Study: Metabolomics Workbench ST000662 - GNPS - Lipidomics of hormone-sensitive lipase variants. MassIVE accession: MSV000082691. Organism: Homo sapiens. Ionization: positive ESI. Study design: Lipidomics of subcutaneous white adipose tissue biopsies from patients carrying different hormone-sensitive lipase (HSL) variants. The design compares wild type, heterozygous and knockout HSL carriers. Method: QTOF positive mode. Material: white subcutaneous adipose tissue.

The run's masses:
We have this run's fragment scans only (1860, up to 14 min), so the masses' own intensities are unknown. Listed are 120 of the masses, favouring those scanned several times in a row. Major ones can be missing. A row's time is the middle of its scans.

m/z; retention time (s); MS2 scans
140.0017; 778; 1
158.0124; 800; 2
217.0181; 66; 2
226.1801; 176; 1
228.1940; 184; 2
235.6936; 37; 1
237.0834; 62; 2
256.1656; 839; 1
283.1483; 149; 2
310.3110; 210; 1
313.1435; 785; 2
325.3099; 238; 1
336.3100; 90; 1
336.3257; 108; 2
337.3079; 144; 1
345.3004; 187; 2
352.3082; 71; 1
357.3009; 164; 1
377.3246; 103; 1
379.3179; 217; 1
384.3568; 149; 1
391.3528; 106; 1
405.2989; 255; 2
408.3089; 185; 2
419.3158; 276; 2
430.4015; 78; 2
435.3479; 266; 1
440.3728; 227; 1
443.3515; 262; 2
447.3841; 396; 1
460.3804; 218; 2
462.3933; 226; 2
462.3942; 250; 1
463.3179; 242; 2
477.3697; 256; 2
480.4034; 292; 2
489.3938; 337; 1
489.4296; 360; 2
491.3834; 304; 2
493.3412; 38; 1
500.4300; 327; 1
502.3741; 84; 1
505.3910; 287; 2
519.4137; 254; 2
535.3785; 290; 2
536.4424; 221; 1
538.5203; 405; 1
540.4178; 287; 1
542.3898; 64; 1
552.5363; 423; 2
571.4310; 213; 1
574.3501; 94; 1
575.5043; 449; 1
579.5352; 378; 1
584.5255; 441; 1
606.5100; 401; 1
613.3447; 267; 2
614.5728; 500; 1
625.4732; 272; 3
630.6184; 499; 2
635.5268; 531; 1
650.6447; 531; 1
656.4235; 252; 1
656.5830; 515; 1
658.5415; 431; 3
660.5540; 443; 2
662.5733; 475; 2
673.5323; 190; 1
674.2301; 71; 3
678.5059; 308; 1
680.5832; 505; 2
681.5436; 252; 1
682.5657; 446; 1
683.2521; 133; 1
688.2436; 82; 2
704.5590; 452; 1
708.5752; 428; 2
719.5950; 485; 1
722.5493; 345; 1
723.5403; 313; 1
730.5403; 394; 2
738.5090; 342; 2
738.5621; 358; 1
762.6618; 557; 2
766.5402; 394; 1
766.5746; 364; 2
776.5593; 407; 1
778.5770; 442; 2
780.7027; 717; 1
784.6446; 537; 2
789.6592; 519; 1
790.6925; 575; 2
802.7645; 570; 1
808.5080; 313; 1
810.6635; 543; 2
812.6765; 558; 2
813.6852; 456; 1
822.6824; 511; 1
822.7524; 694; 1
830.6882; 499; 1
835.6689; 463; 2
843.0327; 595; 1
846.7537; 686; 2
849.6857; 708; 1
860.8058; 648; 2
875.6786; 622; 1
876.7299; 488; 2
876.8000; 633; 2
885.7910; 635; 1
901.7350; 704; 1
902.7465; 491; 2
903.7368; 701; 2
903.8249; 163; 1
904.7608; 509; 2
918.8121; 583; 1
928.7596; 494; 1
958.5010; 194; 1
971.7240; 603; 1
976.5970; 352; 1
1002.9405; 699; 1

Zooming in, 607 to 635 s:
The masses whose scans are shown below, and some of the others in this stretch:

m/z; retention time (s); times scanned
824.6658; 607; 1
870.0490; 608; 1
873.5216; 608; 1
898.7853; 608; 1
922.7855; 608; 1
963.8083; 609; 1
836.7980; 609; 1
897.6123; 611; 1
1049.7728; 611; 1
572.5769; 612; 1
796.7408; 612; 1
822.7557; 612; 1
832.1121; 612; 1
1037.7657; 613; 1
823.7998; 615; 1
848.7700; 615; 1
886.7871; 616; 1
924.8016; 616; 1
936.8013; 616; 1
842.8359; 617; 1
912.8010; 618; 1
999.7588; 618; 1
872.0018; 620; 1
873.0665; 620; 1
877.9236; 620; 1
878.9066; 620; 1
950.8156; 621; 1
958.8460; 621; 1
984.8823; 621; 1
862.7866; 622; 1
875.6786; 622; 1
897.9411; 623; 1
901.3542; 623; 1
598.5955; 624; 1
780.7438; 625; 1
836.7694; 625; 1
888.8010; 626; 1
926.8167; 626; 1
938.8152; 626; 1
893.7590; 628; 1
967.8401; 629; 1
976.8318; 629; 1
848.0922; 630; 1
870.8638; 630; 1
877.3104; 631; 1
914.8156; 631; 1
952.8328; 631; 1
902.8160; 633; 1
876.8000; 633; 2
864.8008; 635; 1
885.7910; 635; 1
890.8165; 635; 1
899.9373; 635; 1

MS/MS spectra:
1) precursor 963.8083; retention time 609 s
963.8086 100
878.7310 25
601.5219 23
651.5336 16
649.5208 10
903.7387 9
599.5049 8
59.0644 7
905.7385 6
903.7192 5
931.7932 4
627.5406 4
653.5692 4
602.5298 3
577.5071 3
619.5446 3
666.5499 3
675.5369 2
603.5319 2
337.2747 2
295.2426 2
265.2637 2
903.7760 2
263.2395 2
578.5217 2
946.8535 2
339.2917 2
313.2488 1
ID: Ion formula probably C61H107N2O6+. This ion alone may not settle the call.
Peak formulas, by exact mass:
963.8086 = C61H107N2O6+ (precursor)
931.7932 = C60H103N2O5+ loss of CH4O
905.7385 = C57H97N2O6+ loss of C4H10
903.7387 = C58H97NO6+•
878.7310 = C56H96NO6+ loss of C5H11N
675.5369 = C45H71O4+
666.5499 = C43H72NO4+
627.5406 = C44H69NO+•
603.5319 = C34H71N2O6+
602.5298 = C42H68NO+
601.5219 = C39H69O4+
599.5049 = C39H67O4+
577.5071 = C36H67NO4+•
339.2917 = C21H39O3+
337.2747 = C21H37O3+
313.2488 = C17H33N2O3+
295.2426 = C22H31+
265.2637 = C17H33N2+

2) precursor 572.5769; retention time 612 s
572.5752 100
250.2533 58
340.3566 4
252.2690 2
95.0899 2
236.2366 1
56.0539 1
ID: A weak lead: Cer 39:1;O2, C39H77NO3, [M+H-2H2O]+.
Peak formulas, by exact mass:
572.5752 = C39H74NO+ (precursor)
340.3566 = C22H46NO+
252.2690 = C17H34N+
250.2533 = C17H32N+

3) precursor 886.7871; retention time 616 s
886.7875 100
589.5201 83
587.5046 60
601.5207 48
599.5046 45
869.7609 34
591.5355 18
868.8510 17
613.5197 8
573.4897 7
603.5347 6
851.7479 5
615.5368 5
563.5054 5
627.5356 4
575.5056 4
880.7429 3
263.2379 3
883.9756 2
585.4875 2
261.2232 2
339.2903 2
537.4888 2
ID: Lipid: TG 53:4 (C56H100O6, [M+NH4]+). Sum composition; the individual chains are not resolved.
Peak formulas, by exact mass:
886.7875 = C56H104NO6+ (precursor)
869.7609 = C56H101O6+ loss of NH3
851.7479 = C56H99O5+ loss of H2O + NH3
627.5356 = C41H71O4+
615.5368 = C40H71O4+
613.5197 = C40H69O4+
603.5347 = C39H71O4+
601.5207 = C39H69O4+
599.5046 = C39H67O4+
591.5355 = C38H71O4+
589.5201 = C38H69O4+
587.5046 = C38H67O4+
575.5056 = C37H67O4+
573.4897 = C37H65O4+
563.5054 = C36H67O4+

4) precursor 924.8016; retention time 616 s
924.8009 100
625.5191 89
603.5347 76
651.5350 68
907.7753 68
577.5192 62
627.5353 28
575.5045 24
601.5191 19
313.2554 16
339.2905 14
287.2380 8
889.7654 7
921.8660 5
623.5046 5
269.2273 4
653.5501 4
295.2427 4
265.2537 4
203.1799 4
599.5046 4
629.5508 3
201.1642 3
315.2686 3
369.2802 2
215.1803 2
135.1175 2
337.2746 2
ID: Lipid: TG 56:6 (C59H102O6, [M+NH4]+).
Peak formulas, by exact mass:
924.8009 = C59H106NO6+ (precursor)
907.7753 = C59H103O6+ loss of NH3
889.7654 = C59H101O5+ loss of H2O + NH3
653.5501 = C43H73O4+
651.5350 = C43H71O4+
627.5353 = C41H71O4+
625.5191 = C41H69O4+
623.5046 = C41H67O4+
603.5347 = C39H71O4+
601.5191 = C39H69O4+
577.5192 = C37H69O4+
575.5045 = C37H67O4+
339.2905 = C21H39O3+
313.2554 = C22H33O+
295.2427 = C22H31+
287.2380 = C20H31O+
269.2273 = C20H29+
265.2537 = C18H33O+
203.1799 = C15H23+

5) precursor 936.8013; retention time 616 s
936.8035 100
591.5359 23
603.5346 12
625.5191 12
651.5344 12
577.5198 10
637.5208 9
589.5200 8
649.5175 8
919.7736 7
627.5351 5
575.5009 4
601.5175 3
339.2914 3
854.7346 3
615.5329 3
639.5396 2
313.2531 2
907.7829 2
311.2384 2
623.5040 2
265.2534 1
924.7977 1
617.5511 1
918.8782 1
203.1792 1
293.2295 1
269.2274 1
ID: Level 3: TG 57:7 | C60H102O6 | [M+NH4]+. Only the total of carbons and double bonds is known.
Peak formulas, by exact mass:
936.8035 = C60H106NO6+ (precursor)
919.7736 = C60H103O6+ loss of NH3
907.7829 = C59H103O6+ loss of CH3N
854.7346 = C55H98O6+•
651.5344 = C43H71O4+
649.5175 = C43H69O4+
639.5396 = C42H71O4+
637.5208 = C42H69O4+
627.5351 = C41H71O4+
625.5191 = C41H69O4+
623.5040 = C41H67O4+
617.5511 = C40H73O4+
615.5329 = C40H71O4+
603.5346 = C39H71O4+
601.5175 = C39H69O4+
591.5359 = C38H71O4+
589.5200 = C38H69O4+
577.5198 = C37H69O4+
339.2914 = C21H39O3+
313.2531 = C22H33O+
311.2384 = C22H31O+
269.2274 = C20H29+
265.2534 = C18H33O+
203.1792 = C15H23+

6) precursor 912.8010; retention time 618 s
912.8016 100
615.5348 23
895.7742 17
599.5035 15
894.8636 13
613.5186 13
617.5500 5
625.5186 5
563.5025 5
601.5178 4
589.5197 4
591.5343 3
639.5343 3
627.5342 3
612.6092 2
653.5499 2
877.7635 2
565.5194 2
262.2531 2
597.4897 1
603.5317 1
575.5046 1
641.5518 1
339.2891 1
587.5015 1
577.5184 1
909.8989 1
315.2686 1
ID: Level 3: TG 55:5 | C58H102O6 | [M+NH4]+. Only the total of carbons and double bonds is known.
Peak formulas, by exact mass:
912.8016 = C58H106NO6+ (precursor)
895.7742 = C58H103O6+ loss of NH3
877.7635 = C58H101O5+ loss of H2O + NH3
653.5499 = C43H73O4+
639.5343 = C42H71O4+
627.5342 = C41H71O4+
625.5186 = C41H69O4+
617.5500 = C40H73O4+
615.5348 = C40H71O4+
613.5186 = C40H69O4+
612.6092 = C42H78NO+
601.5178 = C39H69O4+
599.5035 = C39H67O4+
597.4897 = C39H65O4+
591.5343 = C38H71O4+
589.5197 = C38H69O4+
575.5046 = C37H67O4+
565.5194 = C36H69O4+
563.5025 = C36H67O4+
262.2531 = C18H32N+

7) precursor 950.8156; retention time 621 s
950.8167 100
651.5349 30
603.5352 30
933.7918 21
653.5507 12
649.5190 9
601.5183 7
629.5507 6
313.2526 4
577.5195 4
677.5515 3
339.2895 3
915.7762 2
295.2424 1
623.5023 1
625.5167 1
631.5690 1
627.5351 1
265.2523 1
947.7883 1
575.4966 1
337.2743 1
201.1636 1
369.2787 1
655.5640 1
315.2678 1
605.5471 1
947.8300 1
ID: Lipid: TG 58:7 (C61H104O6, [M+NH4]+). Sum composition; the individual chains are not resolved.
Peak formulas, by exact mass:
950.8167 = C61H108NO6+ (precursor)
933.7918 = C61H105O6+ loss of NH3
677.5515 = C45H73O4+
653.5507 = C43H73O4+
651.5349 = C43H71O4+
649.5190 = C43H69O4+
629.5507 = C41H73O4+
603.5352 = C39H71O4+
601.5183 = C39H69O4+
577.5195 = C37H69O4+
339.2895 = C21H39O3+
313.2526 = C22H33O+

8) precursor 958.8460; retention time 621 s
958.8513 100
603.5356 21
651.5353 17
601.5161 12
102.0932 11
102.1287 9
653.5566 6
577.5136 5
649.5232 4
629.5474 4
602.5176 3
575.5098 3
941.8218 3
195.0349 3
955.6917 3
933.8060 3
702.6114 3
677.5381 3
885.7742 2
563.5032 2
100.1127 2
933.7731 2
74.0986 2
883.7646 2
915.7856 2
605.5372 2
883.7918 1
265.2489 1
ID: Precursor loses NH3 to 941.8218. By mass alone: 102.1287 C6H16N+, 100.1127 C6H14N+.

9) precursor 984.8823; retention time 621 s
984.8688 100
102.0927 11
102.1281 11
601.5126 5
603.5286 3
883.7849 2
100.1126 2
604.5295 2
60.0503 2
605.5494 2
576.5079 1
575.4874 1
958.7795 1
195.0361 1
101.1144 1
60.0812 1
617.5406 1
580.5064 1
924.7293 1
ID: By mass alone: 102.1281 C6H16N+, 100.1126 C6H14N+, 60.0812 C3H10N+.

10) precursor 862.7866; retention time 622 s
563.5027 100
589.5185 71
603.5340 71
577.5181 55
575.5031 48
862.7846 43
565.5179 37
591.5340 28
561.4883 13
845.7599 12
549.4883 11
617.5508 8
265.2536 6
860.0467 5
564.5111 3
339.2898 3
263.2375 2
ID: Level 3: TG 51:2 | C54H100O6 | [M+NH4]+. Only the total of carbons and double bonds is known.
Peak formulas, by exact mass:
862.7846 = C54H104NO6+ (precursor)
845.7599 = C54H101O6+ loss of NH3
617.5508 = C40H73O4+
603.5340 = C39H71O4+
591.5340 = C38H71O4+
589.5185 = C38H69O4+
577.5181 = C37H69O4+
575.5031 = C37H67O4+
565.5179 = C36H69O4+
563.5027 = C36H67O4+
561.4883 = C36H65O4+
549.4883 = C35H65O4+
265.2536 = C18H33O+

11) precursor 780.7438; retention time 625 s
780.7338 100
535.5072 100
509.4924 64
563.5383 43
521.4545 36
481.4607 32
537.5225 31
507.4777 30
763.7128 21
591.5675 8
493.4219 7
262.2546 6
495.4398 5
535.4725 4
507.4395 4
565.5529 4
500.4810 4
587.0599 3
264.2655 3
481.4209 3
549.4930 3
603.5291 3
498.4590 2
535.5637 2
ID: C49H98NO5+; most likely C49H94O5 as [M+NH4]+. No structure assigned.
Peak formulas, by exact mass:
563.5383 = C37H71O3+
537.5225 = C35H69O3+
535.5072 = C35H67O3+
509.4924 = C33H65O3+
507.4777 = C33H63O3+
495.4398 = C31H59O4+
481.4607 = C31H61O3+
262.2546 = C18H32N+

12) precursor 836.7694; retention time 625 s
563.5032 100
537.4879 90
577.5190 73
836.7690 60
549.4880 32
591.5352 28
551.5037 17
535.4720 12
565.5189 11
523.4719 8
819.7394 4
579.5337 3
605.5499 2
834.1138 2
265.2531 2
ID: Level 3: TG 49:1 | C52H98O6 | [M+NH4]+. Sum composition; the individual chains are not resolved.
Peak formulas, by exact mass:
836.7690 = C52H102NO6+ (precursor)
591.5352 = C38H71O4+
577.5190 = C37H69O4+
565.5189 = C36H69O4+
563.5032 = C36H67O4+
551.5037 = C35H67O4+
549.4880 = C35H65O4+
537.4879 = C34H65O4+
535.4720 = C34H63O4+
523.4719 = C33H63O4+

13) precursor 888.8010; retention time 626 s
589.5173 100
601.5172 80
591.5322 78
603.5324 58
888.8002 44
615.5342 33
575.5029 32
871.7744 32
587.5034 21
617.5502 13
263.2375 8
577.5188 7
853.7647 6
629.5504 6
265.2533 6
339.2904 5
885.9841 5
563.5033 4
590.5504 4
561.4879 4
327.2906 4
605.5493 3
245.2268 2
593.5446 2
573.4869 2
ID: triacylglycerol; TG 53:3; C56H102O6; [M+NH4]+. Sum composition; the individual chains are not resolved.
Peak formulas, by exact mass:
888.8002 = C56H106NO6+ (precursor)
871.7744 = C56H103O6+ loss of NH3
853.7647 = C56H101O5+ loss of H2O + NH3
629.5504 = C41H73O4+
617.5502 = C40H73O4+
615.5342 = C40H71O4+
601.5172 = C39H69O4+
590.5504 = C38H72NO3+
589.5173 = C38H69O4+
587.5034 = C38H67O4+
577.5188 = C37H69O4+
575.5029 = C37H67O4+
563.5033 = C36H67O4+
561.4879 = C36H65O4+
339.2904 = C21H39O3+
265.2533 = C18H33O+
263.2375 = C18H31O+

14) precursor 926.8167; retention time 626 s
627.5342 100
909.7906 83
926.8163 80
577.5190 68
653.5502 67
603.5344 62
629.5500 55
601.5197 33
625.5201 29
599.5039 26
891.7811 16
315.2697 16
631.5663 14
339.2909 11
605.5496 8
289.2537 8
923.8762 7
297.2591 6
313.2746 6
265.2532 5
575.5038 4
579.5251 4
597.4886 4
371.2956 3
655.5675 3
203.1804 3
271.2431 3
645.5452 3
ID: Level 3: TG 56:5 | C59H104O6 | [M+NH4]+.
Peak formulas, by exact mass:
926.8163 = C59H108NO6+ (precursor)
909.7906 = C59H105O6+ loss of NH3
891.7811 = C59H103O5+ loss of H2O + NH3
653.5502 = C43H73O4+
631.5663 = C41H75O4+
629.5500 = C41H73O4+
627.5342 = C41H71O4+
625.5201 = C41H69O4+
605.5496 = C39H73O4+
603.5344 = C39H71O4+
601.5197 = C39H69O4+
599.5039 = C39H67O4+
597.4886 = C39H65O4+
577.5190 = C37H69O4+
575.5038 = C37H67O4+
339.2909 = C21H39O3+
315.2697 = C22H35O+
313.2746 = C19H37O3+
297.2591 = C22H33+
289.2537 = C20H33O+
265.2532 = C18H33O+

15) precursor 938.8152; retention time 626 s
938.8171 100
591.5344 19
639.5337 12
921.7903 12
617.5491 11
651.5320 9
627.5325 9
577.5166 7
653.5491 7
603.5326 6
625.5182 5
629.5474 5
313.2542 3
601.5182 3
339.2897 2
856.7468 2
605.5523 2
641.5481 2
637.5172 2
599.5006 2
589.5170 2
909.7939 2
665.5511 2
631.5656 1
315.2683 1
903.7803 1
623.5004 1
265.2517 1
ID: [M+NH4]+ of TG 57:6, C60H104O6 (rule-based lipid annotation).
Peak formulas, by exact mass:
938.8171 = C60H108NO6+ (precursor)
921.7903 = C60H105O6+ loss of NH3
909.7939 = C59H105O6+ loss of CH3N
903.7803 = C60H103O5+ loss of H2O + NH3
665.5511 = C44H73O4+
653.5491 = C43H73O4+
639.5337 = C42H71O4+
637.5172 = C42H69O4+
631.5656 = C41H75O4+
625.5182 = C41H69O4+
617.5491 = C40H73O4+
605.5523 = C39H73O4+
601.5182 = C39H69O4+
591.5344 = C38H71O4+
339.2897 = C21H39O3+
315.2683 = C22H35O+
313.2542 = C22H33O+
265.2517 = C18H33O+

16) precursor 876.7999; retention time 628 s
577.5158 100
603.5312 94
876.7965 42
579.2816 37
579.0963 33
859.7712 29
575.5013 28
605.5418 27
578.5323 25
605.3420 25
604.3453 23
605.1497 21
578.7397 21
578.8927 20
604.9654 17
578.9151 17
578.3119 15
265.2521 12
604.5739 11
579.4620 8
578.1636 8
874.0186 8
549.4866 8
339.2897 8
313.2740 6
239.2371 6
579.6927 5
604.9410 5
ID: Composition C55H106NO6+; not identified further.

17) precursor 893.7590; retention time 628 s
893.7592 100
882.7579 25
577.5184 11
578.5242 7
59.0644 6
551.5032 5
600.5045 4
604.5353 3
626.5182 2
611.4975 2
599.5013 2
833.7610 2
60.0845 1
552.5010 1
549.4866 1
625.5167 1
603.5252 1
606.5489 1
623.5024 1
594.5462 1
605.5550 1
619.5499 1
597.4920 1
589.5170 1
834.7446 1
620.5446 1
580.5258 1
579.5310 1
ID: Elutes with scan 13, and together they fit one molecule, C56H102O6, as [M+NH4]+ there and [M+Na]+ here. That would make the ion C56H102NaO6+.

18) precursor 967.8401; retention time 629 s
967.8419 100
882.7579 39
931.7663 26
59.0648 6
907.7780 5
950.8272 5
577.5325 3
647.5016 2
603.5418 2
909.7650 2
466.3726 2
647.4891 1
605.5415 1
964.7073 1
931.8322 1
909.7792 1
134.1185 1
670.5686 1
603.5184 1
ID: Ion formula probably C61H111N2O6+. This ion alone may not settle the call.
Peak formulas, by exact mass:
967.8419 = C61H111N2O6+ (precursor)
909.7650 = C57H101N2O6+ loss of C4H10
907.7780 = C59H103O6+ loss of C2H8N2
882.7579 = C56H100NO6+ loss of C5H11N
647.5016 = C38H67N2O6+

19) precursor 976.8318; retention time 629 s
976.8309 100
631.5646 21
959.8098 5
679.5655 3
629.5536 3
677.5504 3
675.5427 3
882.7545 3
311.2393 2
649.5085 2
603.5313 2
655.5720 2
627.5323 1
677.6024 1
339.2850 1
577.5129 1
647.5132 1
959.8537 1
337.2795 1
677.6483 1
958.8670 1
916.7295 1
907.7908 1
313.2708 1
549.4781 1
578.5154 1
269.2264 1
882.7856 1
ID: Ion formula probably C63H110NO6+.
Peak formulas, by exact mass:
976.8309 = C63H110NO6+ (precursor)
959.8098 = C63H107O6+ loss of NH3
882.7545 = C56H100NO6+ loss of C7H10
679.5655 = C45H75O4+
677.6483 = C44H85O4+
677.5504 = C45H73O4+
675.5427 = C41H73NO6+•
649.5085 = C42H67NO4+•
631.5646 = C41H75O4+
629.5536 = C41H73O4+
311.2393 = C22H31O+

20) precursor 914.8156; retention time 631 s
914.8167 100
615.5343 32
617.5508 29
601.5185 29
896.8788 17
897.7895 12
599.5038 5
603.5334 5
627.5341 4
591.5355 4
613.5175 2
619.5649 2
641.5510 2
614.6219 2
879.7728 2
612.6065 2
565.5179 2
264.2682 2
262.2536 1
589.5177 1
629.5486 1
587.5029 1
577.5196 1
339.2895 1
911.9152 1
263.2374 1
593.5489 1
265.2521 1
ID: [M+NH4]+ of TG 55:4, C58H104O6 (rule-based lipid annotation). Only the total of carbons and double bonds is known.
Peak formulas, by exact mass:
914.8167 = C58H108NO6+ (precursor)
897.7895 = C58H105O6+ loss of NH3
641.5510 = C42H73O4+
627.5341 = C41H71O4+
619.5649 = C40H75O4+
617.5508 = C40H73O4+
615.5343 = C40H71O4+
614.6219 = C42H80NO+
613.5175 = C40H69O4+
603.5334 = C39H71O4+
601.5185 = C39H69O4+
599.5038 = C39H67O4+
591.5355 = C38H71O4+
589.5177 = C38H69O4+
565.5179 = C36H69O4+
264.2682 = C18H34N+
262.2536 = C18H32N+

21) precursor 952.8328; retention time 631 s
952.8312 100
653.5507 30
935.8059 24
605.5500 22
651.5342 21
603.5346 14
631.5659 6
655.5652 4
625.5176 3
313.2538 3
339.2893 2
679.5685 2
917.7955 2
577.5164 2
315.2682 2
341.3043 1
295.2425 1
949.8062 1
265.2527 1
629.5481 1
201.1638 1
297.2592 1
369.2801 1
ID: [M+NH4]+ of TG 58:6, C61H106O6 (rule-based lipid annotation). Sum composition; the individual chains are not resolved.
Peak formulas, by exact mass:
952.8312 = C61H110NO6+ (precursor)
935.8059 = C61H107O6+ loss of NH3
917.7955 = C61H105O5+ loss of H2O + NH3
679.5685 = C45H75O4+
655.5652 = C43H75O4+
653.5507 = C43H73O4+
651.5342 = C43H71O4+
631.5659 = C41H75O4+
625.5176 = C41H69O4+
605.5500 = C39H73O4+
603.5346 = C39H71O4+
341.3043 = C21H41O3+
339.2893 = C21H39O3+
315.2682 = C22H35O+
313.2538 = C22H33O+
295.2425 = C22H31+

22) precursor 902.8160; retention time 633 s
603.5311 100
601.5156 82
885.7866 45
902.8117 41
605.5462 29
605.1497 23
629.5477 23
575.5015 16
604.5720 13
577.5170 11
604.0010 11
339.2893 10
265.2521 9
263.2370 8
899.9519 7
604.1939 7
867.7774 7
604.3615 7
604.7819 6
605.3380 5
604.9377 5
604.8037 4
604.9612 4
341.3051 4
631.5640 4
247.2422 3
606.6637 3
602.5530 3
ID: triacylglycerol; TG 54:3; C57H104O6; [M+NH4]+.
Peak formulas, by exact mass:
902.8117 = C57H108NO6+ (precursor)
867.7774 = C57H103O5+ loss of H2O + NH3
575.5015 = C37H67O4+
339.2893 = C21H39O3+
265.2521 = C18H33O+
263.2370 = C18H31O+

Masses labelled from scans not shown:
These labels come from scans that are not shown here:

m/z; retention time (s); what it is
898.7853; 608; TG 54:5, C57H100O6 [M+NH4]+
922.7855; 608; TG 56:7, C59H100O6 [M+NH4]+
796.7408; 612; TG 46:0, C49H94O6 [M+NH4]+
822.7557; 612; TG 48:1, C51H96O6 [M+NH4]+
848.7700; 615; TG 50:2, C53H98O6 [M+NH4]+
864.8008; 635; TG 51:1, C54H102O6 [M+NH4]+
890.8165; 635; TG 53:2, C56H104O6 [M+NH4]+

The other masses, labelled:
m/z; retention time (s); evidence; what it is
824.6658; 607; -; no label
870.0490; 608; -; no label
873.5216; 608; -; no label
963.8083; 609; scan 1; tentatively C61H107N2O6+
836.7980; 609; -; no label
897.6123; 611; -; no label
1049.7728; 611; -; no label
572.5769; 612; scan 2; tentatively Cer 39:1;O2, C39H77NO3 [M+H-2H2O]+
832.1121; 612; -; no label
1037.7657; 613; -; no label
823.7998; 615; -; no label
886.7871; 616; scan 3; TG 53:4, C56H100O6 [M+NH4]+
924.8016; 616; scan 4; TG 56:6, C59H102O6 [M+NH4]+
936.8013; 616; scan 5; TG 57:7, C60H102O6 [M+NH4]+
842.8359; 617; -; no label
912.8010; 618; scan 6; TG 55:5, C58H102O6 [M+NH4]+
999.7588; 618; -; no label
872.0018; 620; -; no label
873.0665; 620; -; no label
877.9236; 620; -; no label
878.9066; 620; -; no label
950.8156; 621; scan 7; TG 58:7, C61H104O6 [M+NH4]+
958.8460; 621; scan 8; no label
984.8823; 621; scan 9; no label
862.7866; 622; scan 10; TG 51:2, C54H100O6 [M+NH4]+
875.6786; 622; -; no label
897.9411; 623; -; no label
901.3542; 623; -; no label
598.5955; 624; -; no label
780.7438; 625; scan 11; probably C49H94O5 [M+NH4]+
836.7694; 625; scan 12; TG 49:1, C52H98O6 [M+NH4]+
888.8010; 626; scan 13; TG 53:3, C56H102O6 [M+NH4]+
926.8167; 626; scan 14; TG 56:5, C59H104O6 [M+NH4]+
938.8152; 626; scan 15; TG 57:6, C60H104O6 [M+NH4]+
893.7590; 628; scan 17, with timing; probably [M+Na]+ of the molecule that gives 888.8010 (TG 53:3)
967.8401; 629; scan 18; tentatively C61H111N2O6+
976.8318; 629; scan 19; tentatively C63H110NO6+
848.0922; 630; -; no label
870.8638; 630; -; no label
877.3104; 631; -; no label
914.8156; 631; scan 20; TG 55:4, C58H104O6 [M+NH4]+
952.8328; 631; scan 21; TG 58:6, C61H106O6 [M+NH4]+
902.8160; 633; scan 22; TG 54:3, C57H104O6 [M+NH4]+
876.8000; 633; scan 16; probably C55H106NO6+
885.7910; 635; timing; probably [M+H]+ of the molecule that gives 902.8160 (TG 54:3)
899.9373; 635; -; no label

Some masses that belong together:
- At 626 s, 2 masses probably come from one molecule, TG 53:3 (C56H102O6): 888.8010 [M+NH4]+ and 893.7590 [M+Na]+.
- At 633 s, 2 masses probably come from one molecule, TG 54:3 (C57H104O6): 902.8160 [M+NH4]+ and 885.7910 [M+H]+.